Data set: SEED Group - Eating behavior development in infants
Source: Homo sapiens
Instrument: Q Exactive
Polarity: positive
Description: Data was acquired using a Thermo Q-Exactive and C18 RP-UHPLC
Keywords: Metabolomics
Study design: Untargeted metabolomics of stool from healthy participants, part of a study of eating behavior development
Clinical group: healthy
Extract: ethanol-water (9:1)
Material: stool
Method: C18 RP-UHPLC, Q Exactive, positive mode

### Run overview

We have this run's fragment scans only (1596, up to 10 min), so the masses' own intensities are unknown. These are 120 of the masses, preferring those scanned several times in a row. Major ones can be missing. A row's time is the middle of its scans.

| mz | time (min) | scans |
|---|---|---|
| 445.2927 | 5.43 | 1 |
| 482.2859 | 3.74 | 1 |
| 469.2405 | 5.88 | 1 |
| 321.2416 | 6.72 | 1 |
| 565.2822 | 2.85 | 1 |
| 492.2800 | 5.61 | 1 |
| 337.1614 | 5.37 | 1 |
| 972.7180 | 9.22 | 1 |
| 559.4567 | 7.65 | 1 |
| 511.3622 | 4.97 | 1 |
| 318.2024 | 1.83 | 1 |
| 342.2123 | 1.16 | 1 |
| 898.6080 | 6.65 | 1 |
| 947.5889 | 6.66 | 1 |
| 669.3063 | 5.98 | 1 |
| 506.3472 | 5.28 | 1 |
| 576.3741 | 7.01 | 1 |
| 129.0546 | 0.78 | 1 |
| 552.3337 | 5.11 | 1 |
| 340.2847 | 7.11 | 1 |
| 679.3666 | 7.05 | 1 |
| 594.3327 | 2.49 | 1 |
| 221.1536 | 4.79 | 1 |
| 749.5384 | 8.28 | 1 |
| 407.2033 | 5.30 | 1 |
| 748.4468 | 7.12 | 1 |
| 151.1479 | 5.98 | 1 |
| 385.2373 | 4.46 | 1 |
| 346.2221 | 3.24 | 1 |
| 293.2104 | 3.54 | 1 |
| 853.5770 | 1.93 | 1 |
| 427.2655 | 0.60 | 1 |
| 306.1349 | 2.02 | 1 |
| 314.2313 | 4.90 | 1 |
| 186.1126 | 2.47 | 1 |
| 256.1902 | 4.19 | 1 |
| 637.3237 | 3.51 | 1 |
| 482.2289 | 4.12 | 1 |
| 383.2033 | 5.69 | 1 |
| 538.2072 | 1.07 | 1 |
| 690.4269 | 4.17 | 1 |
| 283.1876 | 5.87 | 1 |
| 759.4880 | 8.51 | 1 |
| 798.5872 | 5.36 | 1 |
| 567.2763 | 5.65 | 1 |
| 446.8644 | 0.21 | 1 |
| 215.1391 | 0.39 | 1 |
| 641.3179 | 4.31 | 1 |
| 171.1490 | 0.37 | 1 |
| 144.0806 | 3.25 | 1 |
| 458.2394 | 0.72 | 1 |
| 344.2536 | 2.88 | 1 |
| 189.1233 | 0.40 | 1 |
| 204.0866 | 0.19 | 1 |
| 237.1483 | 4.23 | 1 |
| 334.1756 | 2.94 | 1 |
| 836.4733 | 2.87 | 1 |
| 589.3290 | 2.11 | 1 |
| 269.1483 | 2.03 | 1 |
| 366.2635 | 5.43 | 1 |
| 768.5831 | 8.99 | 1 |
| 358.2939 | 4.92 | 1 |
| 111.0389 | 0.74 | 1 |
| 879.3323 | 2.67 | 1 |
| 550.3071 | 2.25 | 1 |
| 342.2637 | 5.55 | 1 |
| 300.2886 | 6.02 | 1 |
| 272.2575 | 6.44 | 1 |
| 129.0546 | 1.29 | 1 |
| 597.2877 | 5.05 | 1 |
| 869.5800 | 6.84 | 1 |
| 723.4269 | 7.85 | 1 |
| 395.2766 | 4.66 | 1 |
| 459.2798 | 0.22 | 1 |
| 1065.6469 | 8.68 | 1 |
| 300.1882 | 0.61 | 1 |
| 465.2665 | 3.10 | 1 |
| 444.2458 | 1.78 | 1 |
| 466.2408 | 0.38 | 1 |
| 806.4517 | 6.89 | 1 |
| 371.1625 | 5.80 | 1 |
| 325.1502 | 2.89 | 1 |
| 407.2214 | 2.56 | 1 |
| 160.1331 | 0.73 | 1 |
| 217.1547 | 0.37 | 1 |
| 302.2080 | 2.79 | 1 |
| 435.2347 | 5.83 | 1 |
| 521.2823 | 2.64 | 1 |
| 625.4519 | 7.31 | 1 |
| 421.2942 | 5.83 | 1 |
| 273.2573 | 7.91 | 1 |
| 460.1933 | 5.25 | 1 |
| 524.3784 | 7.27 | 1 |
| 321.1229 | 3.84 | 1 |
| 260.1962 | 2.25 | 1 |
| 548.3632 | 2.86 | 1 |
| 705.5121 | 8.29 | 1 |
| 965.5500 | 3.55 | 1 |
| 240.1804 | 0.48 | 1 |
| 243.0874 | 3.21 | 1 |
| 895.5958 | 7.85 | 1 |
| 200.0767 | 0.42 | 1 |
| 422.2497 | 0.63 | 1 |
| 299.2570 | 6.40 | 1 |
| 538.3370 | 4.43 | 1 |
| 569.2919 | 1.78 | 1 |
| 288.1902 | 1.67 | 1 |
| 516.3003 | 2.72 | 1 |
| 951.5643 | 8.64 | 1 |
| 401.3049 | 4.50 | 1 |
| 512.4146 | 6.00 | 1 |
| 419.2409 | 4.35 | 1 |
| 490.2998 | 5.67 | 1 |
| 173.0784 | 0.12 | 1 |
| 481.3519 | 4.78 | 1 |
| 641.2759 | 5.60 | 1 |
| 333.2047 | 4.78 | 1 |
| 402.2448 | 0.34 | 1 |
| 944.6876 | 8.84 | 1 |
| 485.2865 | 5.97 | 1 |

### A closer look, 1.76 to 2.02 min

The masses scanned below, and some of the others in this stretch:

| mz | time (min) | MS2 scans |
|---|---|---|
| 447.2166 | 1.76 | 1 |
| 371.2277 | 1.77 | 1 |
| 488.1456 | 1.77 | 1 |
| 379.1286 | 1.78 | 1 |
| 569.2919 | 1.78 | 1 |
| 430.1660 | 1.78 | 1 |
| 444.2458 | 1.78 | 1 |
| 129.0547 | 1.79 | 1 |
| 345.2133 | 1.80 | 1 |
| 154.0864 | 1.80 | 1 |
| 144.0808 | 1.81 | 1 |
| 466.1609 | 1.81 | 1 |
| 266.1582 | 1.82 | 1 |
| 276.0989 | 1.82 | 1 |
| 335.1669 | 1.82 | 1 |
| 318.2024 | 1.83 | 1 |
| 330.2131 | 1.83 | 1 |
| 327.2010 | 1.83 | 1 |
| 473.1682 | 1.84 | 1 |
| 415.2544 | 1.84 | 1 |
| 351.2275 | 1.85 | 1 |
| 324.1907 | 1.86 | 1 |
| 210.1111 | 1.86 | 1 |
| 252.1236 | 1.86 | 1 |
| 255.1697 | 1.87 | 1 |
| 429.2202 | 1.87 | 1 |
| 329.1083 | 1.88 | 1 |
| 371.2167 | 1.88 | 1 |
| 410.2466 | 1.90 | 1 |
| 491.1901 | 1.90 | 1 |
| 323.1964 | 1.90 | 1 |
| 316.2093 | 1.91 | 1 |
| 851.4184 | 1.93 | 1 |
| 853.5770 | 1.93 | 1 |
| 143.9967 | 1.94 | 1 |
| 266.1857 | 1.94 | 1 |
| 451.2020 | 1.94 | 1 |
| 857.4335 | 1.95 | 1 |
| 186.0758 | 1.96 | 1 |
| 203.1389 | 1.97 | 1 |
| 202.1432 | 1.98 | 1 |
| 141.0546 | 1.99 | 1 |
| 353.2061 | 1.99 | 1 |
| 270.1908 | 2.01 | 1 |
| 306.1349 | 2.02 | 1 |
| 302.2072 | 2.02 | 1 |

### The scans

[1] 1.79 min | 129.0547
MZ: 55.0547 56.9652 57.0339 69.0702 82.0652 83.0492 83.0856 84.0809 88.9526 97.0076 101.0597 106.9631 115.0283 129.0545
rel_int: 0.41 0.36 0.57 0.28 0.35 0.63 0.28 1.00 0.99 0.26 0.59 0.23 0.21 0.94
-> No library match. No formula scored well. Neutral losses: CO to 101.0597, CH2O2 to 83.0492, C2H2O3 to 55.0547. By mass alone: 101.0597 C5H9O2+, 83.0492 C5H7O+, 69.0702 C5H9+, 57.0339 C3H5O+, 55.0547 C4H7+.

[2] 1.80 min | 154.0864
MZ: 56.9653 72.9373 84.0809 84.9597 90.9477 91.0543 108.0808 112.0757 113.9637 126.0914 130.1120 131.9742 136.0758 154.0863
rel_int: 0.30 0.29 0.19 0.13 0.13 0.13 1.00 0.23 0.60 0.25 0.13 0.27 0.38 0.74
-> The ion is C8H12NO2+. This scan alone may not settle the call. (p = 0.97).
Assigned peaks:
154.0863 = C8H12NO2+ precursor
136.0758 = C8H10NO+ (loss of H2O)
126.0914 = C7H12NO+ (loss of CO)
112.0757 = C6H10NO+ (loss of C2H2O)
108.0808 = C7H10N+ (loss of CH2O2)
91.0543 = C7H7+ (loss of CH5NO2)
84.0809 = C5H10N+ (loss of C3H2O2)

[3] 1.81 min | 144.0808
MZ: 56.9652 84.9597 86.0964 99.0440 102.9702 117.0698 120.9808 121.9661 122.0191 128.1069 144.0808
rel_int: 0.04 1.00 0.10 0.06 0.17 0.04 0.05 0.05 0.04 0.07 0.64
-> Tentative composition C10H10N+. Much of the strong signal is not assigned to this ion.

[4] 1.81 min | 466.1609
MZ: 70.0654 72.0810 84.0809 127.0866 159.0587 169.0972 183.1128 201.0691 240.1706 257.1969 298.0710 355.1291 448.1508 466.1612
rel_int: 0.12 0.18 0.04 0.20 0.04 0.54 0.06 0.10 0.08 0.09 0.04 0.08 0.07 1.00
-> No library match. Ranked ion formulas (unconfirmed): C25H28N3O2S2+, score 0.34; C19H29N3NaO7S+, score 0.20. Neutral losses: H2O to 448.1508. By mass alone: 169.0972 C8H13N2O2+, 127.0866 C6H11N2O+, 84.0809 C5H10N+, 72.0810 C4H10N+, 70.0654 C4H8N+. Possible markers: 70.0654 (proline immonium).

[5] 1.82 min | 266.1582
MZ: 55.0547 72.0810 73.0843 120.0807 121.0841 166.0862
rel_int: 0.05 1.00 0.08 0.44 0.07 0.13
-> [M+H]+ of C14H20N2O3; probably Phenylalanylvaline, CC(C)C(NC(=O)C(N)Cc1ccccc1)C(=O)O or a near isomer. (p = 0.74) Class: Carboxylic acids and derivatives. What was isolated is the M+1 isotope of that ion.

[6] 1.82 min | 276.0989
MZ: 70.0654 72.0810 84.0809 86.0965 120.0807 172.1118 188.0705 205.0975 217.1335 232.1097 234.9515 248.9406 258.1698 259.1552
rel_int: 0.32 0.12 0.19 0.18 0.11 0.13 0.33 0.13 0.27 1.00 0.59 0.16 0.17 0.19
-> Reads as calcium adduct ion (CaC9H20N2O5+). (p = 0.56)

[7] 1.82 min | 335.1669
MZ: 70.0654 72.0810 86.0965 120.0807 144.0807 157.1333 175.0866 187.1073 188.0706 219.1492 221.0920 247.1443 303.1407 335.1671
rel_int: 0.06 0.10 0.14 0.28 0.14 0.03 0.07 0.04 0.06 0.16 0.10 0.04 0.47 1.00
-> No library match. No formula scored well. Neutral losses: CH4O to 303.1407. By mass alone: 120.0807 C8H10N+, 86.0965 C5H12N+, 72.0810 C4H10N+, 70.0654 C4H8N+. Possible markers: 120.0807 (phenylalanine immonium), 86.0965 (leucine or isoleucine immonium).

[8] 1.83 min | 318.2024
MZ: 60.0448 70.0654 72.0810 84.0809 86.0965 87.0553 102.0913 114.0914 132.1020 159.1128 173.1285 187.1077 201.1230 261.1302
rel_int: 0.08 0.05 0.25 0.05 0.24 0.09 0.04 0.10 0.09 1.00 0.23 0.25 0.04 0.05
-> Ion C14H28N3O5+, likely [M+H]+ of C14H27N3O5; structure open. (p = 0.98).
Assigned peaks:
187.1077 = C8H15N2O3+
173.1285 = C8H17N2O2+
159.1128 = C7H15N2O2+
132.1020 = C6H14NO2+
114.0914 = C6H12NO+
87.0553 = C3H7N2O+
86.0965 = C5H12N+
84.0809 = C5H10N+
72.0810 = C4H10N+
70.0654 = C4H8N+
60.0448 = C2H6NO+
Ranked candidates for C14H27N3O5 [M+H]+:
Ser-Val-Ile, CCC(C)C(NC(=O)C(NC(=O)C(N)CO)C(C)C)C(=O)O 0.20
Ser-Val-Leu, CC(C)CC(NC(=O)C(NC(=O)C(N)CO)C(C)C)C(=O)O 0.15
Ser-Leu-Val, CC(C)CC(NC(=O)C(N)CO)C(=O)NC(C(=O)O)C(C)C 0.07
not listed 0.58

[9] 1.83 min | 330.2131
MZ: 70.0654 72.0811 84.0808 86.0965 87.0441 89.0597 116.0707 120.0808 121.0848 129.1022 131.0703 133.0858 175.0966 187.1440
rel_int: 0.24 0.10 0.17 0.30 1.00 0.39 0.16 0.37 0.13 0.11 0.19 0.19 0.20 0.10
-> Tentative composition C13H32NO8+. This ion alone may not settle the call. (p = 0.78).
Assigned peaks:
175.0966 = C8H15O4+
131.0703 = C6H11O3+
120.0808 = C8H10N+
116.0707 = C5H10NO2+
89.0597 = C4H9O2+
87.0441 = C4H7O2+
86.0965 = C5H12N+
84.0808 = C5H10N+
72.0811 = C4H10N+
70.0654 = C4H8N+

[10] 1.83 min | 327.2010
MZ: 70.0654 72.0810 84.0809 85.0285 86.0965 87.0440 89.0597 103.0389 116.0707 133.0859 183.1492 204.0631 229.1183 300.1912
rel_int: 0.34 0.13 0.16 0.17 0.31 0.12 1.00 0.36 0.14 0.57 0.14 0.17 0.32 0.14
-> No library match. Ranked ion formulas (unconfirmed): C15H27N4O4+, score 0.59. The first would be C15H26N4O4 as [M+H]+. If C15H27N4O4+: peaks explained: 300.1912 C14H26N3O4+, 229.1183 C10H17N2O4+, 183.1492 C10H19N2O+, 116.0707 C5H10NO2+, 103.0389 C4H7O3+, 87.0440 C4H7O2+, 86.0965 C5H12N+, 85.0285 C4H5O2+, 84.0809 C5H10N+, 72.0810 C4H10N+, 70.0654 C4H8N+. Neutral losses: HCN to 300.1912.

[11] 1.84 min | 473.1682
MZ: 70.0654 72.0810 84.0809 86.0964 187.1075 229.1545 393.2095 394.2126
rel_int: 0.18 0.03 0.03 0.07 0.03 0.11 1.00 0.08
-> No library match. No formula scored well. By mass alone: 86.0964 C5H12N+, 70.0654 C4H8N+. Possible markers: 70.0654 (proline immonium).

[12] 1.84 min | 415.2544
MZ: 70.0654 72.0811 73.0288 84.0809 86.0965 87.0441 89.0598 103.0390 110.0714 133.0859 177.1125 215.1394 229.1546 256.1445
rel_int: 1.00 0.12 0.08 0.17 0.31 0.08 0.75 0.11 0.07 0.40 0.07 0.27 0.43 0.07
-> Ion C19H35N4O6+, likely [M+H]+ of C19H34N4O6; structure open. This scan alone may not settle the call. (p = 0.91).
Assigned peaks:
229.1546 = C11H21N2O3+
215.1394 = C10H19N2O3+
110.0714 = C5H8N3+
103.0390 = C4H7O3+
89.0598 = C4H9O2+
87.0441 = C4H7O2+
86.0965 = C5H12N+
84.0809 = C5H10N+
73.0288 = C3H5O2+
72.0811 = C4H10N+
70.0654 = C4H8N+

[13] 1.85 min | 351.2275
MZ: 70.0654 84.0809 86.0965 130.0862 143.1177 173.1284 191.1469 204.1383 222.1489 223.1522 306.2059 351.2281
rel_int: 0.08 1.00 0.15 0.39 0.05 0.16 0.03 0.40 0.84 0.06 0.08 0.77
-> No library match. Ranked ion formulas (unconfirmed): C19H31N2O4+, score 0.51. The first would be C19H30N2O4 as [M+H]+. If C19H31N2O4+: fragments: 306.2059 C18H28NO3+, 222.1489 C13H20NO2+, 204.1383 C13H18NO+, 173.1284 C8H17N2O2+, 143.1177 C7H15N2O+, 130.0862 C6H12NO2+, 86.0965 C5H12N+, 84.0809 C5H10N+, 70.0654 C4H8N+.

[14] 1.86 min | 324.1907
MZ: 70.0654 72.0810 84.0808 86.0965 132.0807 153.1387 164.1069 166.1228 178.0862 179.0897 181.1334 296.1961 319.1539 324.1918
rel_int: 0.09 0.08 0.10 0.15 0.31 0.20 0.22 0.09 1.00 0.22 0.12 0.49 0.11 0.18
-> Tentative composition C16H26N3O4+. (p = 0.69).
Assigned peaks:
324.1918 = C16H26N3O4+ precursor
296.1961 = C15H26N3O3+ (loss of CO)
181.1334 = C10H17N2O+
178.0862 = C10H12NO2+
166.1228 = C10H16NO+
164.1069 = C10H14NO+
153.1387 = C9H17N2+
132.0807 = C9H10N+
86.0965 = C5H12N+
84.0808 = C5H10N+
72.0810 = C4H10N+
70.0654 = C4H8N+

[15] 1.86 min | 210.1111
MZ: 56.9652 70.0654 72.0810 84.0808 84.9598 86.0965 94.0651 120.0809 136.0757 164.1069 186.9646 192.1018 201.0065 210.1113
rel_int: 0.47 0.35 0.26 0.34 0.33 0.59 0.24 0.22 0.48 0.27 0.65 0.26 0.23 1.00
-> Ion C11H16NO3+, likely [M+H]+ of C11H15NO3; structure open. This scan alone may not settle the call. (p = 0.81).
Assigned peaks:
210.1113 = C11H16NO3+ precursor
192.1018 = C11H14NO2+ (loss of H2O)
164.1069 = C10H14NO+ (loss of CH2O2)
136.0757 = C8H10NO+ (loss of C3H6O2)
120.0809 = C8H10N+ (loss of C3H6O3)
94.0651 = C6H8N+
86.0965 = C5H12N+
84.0808 = C5H10N+
72.0810 = C4H10N+
70.0654 = C4H8N+
Ranked candidates for C11H15NO3 [M+H]+:
2-(2-formylpyrrol-1-yl)-3-methylpentanoic acid, CCC(C)C(C(=O)O)n1cccc1C=O 0.19
3-methyl-2-(2-oxo-3H-azepin-1-yl)butanoic acid, CC(C)C(C(=O)O)N1C=CC=CCC1=O 0.08
not listed 0.73

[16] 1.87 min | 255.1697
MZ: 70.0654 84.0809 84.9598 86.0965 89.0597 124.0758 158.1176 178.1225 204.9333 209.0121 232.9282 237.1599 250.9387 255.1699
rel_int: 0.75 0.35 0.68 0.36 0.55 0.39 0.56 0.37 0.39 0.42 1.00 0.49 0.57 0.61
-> Tentative composition C13H23N2O3+. This scan alone may not settle the call.

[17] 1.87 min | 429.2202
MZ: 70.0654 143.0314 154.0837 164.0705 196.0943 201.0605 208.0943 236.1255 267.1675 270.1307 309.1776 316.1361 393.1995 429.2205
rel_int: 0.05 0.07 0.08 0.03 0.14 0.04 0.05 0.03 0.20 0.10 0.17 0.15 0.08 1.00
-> Ion C18H34N2NaO8+, likely [M+Na]+ of C18H34N2O8; structure open. (p = 0.96). Class: Carboxylic acids and derivatives.
Assigned peaks:
429.2205 = C18H34N2NaO8+ precursor
316.1361 = C12H23NNaO7+
309.1776 = C14H26N2NaO4+
270.1307 = C11H21NNaO5+
267.1675 = C12H24N2NaO3+
236.1255 = C11H19NNaO3+
208.0943 = C9H15NNaO3+
201.0605 = C5H13O8+
196.0943 = C8H15NNaO3+
164.0705 = C9H10NO2+
154.0837 = C6H13NNaO2+
143.0314 = C4H8NaO4+
70.0654 = C4H8N+

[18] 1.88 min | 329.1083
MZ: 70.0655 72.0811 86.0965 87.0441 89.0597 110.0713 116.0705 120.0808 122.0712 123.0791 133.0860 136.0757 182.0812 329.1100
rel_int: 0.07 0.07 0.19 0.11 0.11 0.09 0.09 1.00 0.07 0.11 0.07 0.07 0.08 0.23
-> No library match. Ranked ion formulas (unconfirmed): C12H17N4O7+, score 0.48. By mass alone: 136.0757 C8H10NO+, 122.0712 C6H8N3+, 120.0808 C8H10N+, 116.0705 C5H10NO2+, 110.0713 C5H8N3+, 89.0597 C4H9O2+, 87.0441 C4H7O2+, 86.0965 C5H12N+, 72.0811 C4H10N+, 70.0655 C4H8N+. Possible markers: 120.0808 (phenylalanine immonium), 86.0965 (leucine or isoleucine immonium).

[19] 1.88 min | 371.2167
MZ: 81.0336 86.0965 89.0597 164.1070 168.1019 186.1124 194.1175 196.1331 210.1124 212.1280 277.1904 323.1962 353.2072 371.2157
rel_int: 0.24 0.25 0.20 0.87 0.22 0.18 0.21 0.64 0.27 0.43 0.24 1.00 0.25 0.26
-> Tentative composition C18H31N2O6+. (p = 0.78).
Assigned peaks:
371.2157 = C18H31N2O6+ precursor
353.2072 = C18H29N2O5+ (loss of H2O)
323.1962 = C17H27N2O4+ (loss of CH4O2)
277.1904 = C16H25N2O2+ (loss of C2H6O4)
212.1280 = C11H18NO3+
210.1124 = C11H16NO3+
196.1331 = C11H18NO2+
194.1175 = C11H16NO2+
186.1124 = C9H16NO3+
168.1019 = C9H14NO2+
164.1070 = C10H14NO+
89.0597 = C4H9O2+
86.0965 = C5H12N+
81.0336 = C5H5O+

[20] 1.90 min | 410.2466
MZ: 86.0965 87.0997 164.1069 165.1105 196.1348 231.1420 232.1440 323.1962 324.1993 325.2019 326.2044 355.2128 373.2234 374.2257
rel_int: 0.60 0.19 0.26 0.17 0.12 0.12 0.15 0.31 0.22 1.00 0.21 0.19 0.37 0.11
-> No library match. No formula scored well. By mass alone: 86.0965 C5H12N+. Possible markers: 86.0965 (leucine or isoleucine immonium).

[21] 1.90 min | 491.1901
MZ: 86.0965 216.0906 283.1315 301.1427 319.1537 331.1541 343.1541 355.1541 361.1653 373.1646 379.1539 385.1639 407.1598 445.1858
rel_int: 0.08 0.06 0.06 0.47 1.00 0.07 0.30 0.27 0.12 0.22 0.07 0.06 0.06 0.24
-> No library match. No formula scored well. Neutral losses: CH2O2 to 445.1858. By mass alone: 86.0965 C5H12N+.

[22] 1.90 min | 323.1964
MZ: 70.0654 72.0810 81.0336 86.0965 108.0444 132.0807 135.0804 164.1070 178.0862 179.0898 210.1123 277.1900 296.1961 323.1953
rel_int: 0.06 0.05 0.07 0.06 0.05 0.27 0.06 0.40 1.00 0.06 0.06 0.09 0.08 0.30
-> The ion is C17H27N2O4+. (p = 0.99).
Assigned peaks:
323.1953 = C17H27N2O4+ precursor
277.1900 = C16H25N2O2+ (loss of CH2O2)
210.1123 = C11H16NO3+
178.0862 = C10H12NO2+
164.1070 = C10H14NO+
135.0804 = C9H11O+
132.0807 = C9H10N+
108.0444 = C6H6NO+
86.0965 = C5H12N+
81.0336 = C5H5O+
72.0810 = C4H10N+
70.0654 = C4H8N+

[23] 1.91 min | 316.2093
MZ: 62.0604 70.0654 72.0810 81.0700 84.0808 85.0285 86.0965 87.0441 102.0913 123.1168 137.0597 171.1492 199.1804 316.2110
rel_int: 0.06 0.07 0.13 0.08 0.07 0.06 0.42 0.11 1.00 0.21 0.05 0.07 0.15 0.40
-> Ion C16H30NO5+, likely [M+H]+ of C16H29NO5; structure open. (p = 0.92). Class: Fatty Acyls.
Assigned peaks:
316.2110 = C16H30NO5+ precursor
137.0597 = C8H9O2+
123.1168 = C9H15+
102.0913 = C5H12NO+
87.0441 = C4H7O2+
86.0965 = C5H12N+
85.0285 = C4H5O2+
84.0808 = C5H10N+
81.0700 = C6H9+
72.0810 = C4H10N+
70.0654 = C4H8N+
62.0604 = C2H8NO+
Ranked candidates for C16H29NO5 [M+H]+:
COC(=O)CCC(=O)OCCN1C(C)(C)CC(O)CC1(C)C 0.10
CC1(C)CC(OC(=O)CCCC(=O)O)CC(C)(C)N1CCO (in silico) 0.04
COC(=O)CCC(=O)OC1CC(C)(C)N(CCO)C(C)(C)C1 (in silico) 0.04
not listed 0.82

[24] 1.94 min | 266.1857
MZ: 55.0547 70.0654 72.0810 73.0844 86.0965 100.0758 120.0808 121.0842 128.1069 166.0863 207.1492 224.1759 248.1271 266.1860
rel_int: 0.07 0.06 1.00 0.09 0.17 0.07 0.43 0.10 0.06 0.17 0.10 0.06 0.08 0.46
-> Ion C14H24N3O2+, likely [M+NH4]+ of C14H20N2O2; structure open. This scan alone may not settle the call. (p = 0.77).
Assigned peaks:
266.1860 = C14H24N3O2+ precursor
224.1759 = C12H22N3O+ (loss of C2H2O)
207.1492 = C12H19N2O+ (loss of C2H5NO)
166.0863 = C9H12NO2+
128.1069 = C7H14NO+
120.0808 = C8H10N+
100.0758 = C5H10NO+
86.0965 = C5H12N+
72.0810 = C4H10N+
70.0654 = C4H8N+
55.0547 = C4H7+

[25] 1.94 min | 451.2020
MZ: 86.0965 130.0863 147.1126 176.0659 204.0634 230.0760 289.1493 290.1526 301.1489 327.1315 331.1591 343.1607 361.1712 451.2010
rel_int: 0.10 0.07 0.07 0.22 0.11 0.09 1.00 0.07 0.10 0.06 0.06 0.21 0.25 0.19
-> Elutes with scan 17, and the two masses fit one molecule, C18H34N2O8, as [M+Na]+ there and [M+2Na-H]+ here. Without that clue: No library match. Ranked ion formulas (unconfirmed): C19H36N2O6PS+, score 0.14. Neutral losses: C6H10O5 to 289.1493. By mass alone: 147.1126 C6H15N2O2+, 130.0863 C6H12NO2+, 86.0965 C5H12N+.

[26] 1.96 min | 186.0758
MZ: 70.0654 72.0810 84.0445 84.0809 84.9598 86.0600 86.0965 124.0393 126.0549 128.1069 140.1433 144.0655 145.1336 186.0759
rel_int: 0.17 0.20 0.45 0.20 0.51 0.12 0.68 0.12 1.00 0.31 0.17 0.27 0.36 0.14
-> The ion is C8H12NO4+. (p = 1.00).
Assigned peaks:
186.0759 = C8H12NO4+ precursor
144.0655 = C6H10NO3+ (loss of C2H2O)
126.0549 = C6H8NO2+ (loss of C2H4O2)
124.0393 = C6H6NO2+ (loss of C2H6O2)
86.0965 = C5H12N+ (loss of C3O4)
86.0600 = C4H8NO+
84.0809 = C5H10N+
84.0445 = C4H6NO+
72.0810 = C4H10N+
70.0654 = C4H8N+
Ranked candidates for C8H13NO5 [M+H-H2O]+:
CC(=O)NC1C2OCC(O2)C(O)C1O 0.16
not listed 0.84

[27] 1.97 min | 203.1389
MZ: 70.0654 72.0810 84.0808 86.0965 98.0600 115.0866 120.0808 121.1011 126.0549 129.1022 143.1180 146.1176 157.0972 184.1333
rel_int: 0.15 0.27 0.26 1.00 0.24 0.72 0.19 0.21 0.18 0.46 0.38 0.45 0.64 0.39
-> Ion C9H19N2O3+, likely [M+H]+ of C9H18N2O3; structure open. (p = 0.87). Class: Carboxylic acids and derivatives. This scan alone may not settle the call.
Assigned peaks:
157.0972 = C7H13N2O2+ (loss of C2H6O)
146.1176 = C7H16NO2+ (loss of C2H3NO)
143.1180 = C7H15N2O+ (loss of C2H4O2)
129.1022 = C6H13N2O+ (loss of C3H6O2)
126.0549 = C6H8NO2+
120.0808 = C8H10N+
115.0866 = C5H11N2O+ (loss of C4H8O2)
98.0600 = C5H8NO+
86.0965 = C5H12N+
84.0808 = C5H10N+
72.0810 = C4H10N+
70.0654 = C4H8N+

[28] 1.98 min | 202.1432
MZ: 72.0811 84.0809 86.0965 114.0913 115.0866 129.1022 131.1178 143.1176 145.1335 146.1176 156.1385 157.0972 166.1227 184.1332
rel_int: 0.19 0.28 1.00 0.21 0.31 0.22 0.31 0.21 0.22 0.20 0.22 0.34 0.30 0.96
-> The ion is C10H20NO3+. (p = 0.98).
Assigned peaks:
184.1332 = C10H18NO2+ (loss of H2O)
166.1227 = C10H16NO+ (loss of 2 H2O)
156.1385 = C9H18NO+ (loss of CH2O2)
146.1176 = C7H16NO2+ (loss of C3H4O)
114.0913 = C6H12NO+ (loss of C4H8O2)
86.0965 = C5H12N+
84.0809 = C5H10N+
72.0811 = C4H10N+

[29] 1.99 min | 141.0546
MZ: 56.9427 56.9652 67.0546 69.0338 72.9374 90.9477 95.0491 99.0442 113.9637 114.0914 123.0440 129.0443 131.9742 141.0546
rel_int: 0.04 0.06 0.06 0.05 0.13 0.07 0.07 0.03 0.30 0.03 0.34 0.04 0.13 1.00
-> The ion is C7H9O3+.

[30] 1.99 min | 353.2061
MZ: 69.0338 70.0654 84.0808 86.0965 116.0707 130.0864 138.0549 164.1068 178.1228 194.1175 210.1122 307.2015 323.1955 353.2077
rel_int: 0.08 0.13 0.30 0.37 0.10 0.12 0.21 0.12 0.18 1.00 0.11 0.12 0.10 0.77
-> Tentative composition C18H29N2O5+. (p = 0.78).
Assigned peaks:
353.2077 = C18H29N2O5+ precursor
323.1955 = C17H27N2O4+ (loss of CH2O)
307.2015 = C17H27N2O3+ (loss of CH2O2)
210.1122 = C11H16NO3+
194.1175 = C11H16NO2+
178.1228 = C11H16NO+
164.1068 = C10H14NO+
138.0549 = C7H8NO2+
130.0864 = C6H12NO2+
116.0707 = C5H10NO2+
86.0965 = C5H12N+
84.0808 = C5H10N+
70.0654 = C4H8N+
69.0338 = C4H5O+

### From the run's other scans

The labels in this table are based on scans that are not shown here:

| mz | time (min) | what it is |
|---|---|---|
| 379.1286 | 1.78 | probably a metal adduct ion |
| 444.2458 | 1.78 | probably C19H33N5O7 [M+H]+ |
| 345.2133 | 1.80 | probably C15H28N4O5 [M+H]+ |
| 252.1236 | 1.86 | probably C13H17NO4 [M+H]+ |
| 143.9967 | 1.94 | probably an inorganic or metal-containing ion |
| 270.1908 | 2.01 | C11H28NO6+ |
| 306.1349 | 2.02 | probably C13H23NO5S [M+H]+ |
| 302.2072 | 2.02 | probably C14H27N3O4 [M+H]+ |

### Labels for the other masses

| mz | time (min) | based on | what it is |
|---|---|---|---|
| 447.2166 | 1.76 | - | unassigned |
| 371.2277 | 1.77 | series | likely an ethoxylated polymer, in a series with steps of C2H4O |
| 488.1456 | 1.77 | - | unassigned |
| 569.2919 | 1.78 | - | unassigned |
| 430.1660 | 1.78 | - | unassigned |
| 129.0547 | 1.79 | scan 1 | unassigned |
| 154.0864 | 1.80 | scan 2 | probably C8H12NO2+ |
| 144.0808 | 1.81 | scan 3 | tentatively C10H10N+ (the spectrum may be mixed) |
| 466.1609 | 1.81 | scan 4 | unassigned |
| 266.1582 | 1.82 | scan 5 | perhaps an isotope peak of C14H21N2O3+ |
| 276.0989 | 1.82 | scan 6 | probably a calcium adduct ion |
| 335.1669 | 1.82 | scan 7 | unassigned |
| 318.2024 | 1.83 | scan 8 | probably C14H27N3O5 [M+H]+ |
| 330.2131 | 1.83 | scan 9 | tentatively C13H32NO8+ |
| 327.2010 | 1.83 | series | likely an ethoxylated polymer, in a series with steps of C2H4O |
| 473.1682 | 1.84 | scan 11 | unassigned |
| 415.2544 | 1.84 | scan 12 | probably C19H34N4O6 [M+H]+ |
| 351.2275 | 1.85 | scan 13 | unassigned |
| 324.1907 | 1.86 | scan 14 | tentatively C16H26N3O4+ |
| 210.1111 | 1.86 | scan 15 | probably C11H15NO3 [M+H]+ |
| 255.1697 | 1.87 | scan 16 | tentatively C13H23N2O3+ |
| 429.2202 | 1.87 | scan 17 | probably C18H34N2O8 [M+Na]+ |
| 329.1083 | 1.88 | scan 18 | unassigned |
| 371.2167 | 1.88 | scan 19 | tentatively C18H31N2O6+ |
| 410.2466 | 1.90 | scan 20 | unassigned |
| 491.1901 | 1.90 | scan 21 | unassigned |
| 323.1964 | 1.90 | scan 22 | C17H27N2O4+ |
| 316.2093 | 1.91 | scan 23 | probably C16H29NO5 [M+H]+ |
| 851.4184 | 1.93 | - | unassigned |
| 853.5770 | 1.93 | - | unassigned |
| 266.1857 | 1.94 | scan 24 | probably C14H20N2O2 [M+NH4]+ |
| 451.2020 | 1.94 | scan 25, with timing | probably [M+2Na-H]+ of the molecule that gives 429.2202 (C18H34N2O8) |
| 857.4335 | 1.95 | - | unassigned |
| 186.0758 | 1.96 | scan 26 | C8H12NO4+ |
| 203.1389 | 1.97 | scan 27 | probably C9H18N2O3 [M+H]+ |
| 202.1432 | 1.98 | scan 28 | C10H20NO3+ |
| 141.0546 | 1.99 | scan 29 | probably C7H9O3+ |
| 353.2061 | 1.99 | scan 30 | tentatively C18H29N2O5+ |

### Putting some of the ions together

- At 1.87 min, 2 masses probably come from one molecule, C18H34N2O8: 429.2202 [M+Na]+ and 451.2020 [M+2Na-H]+.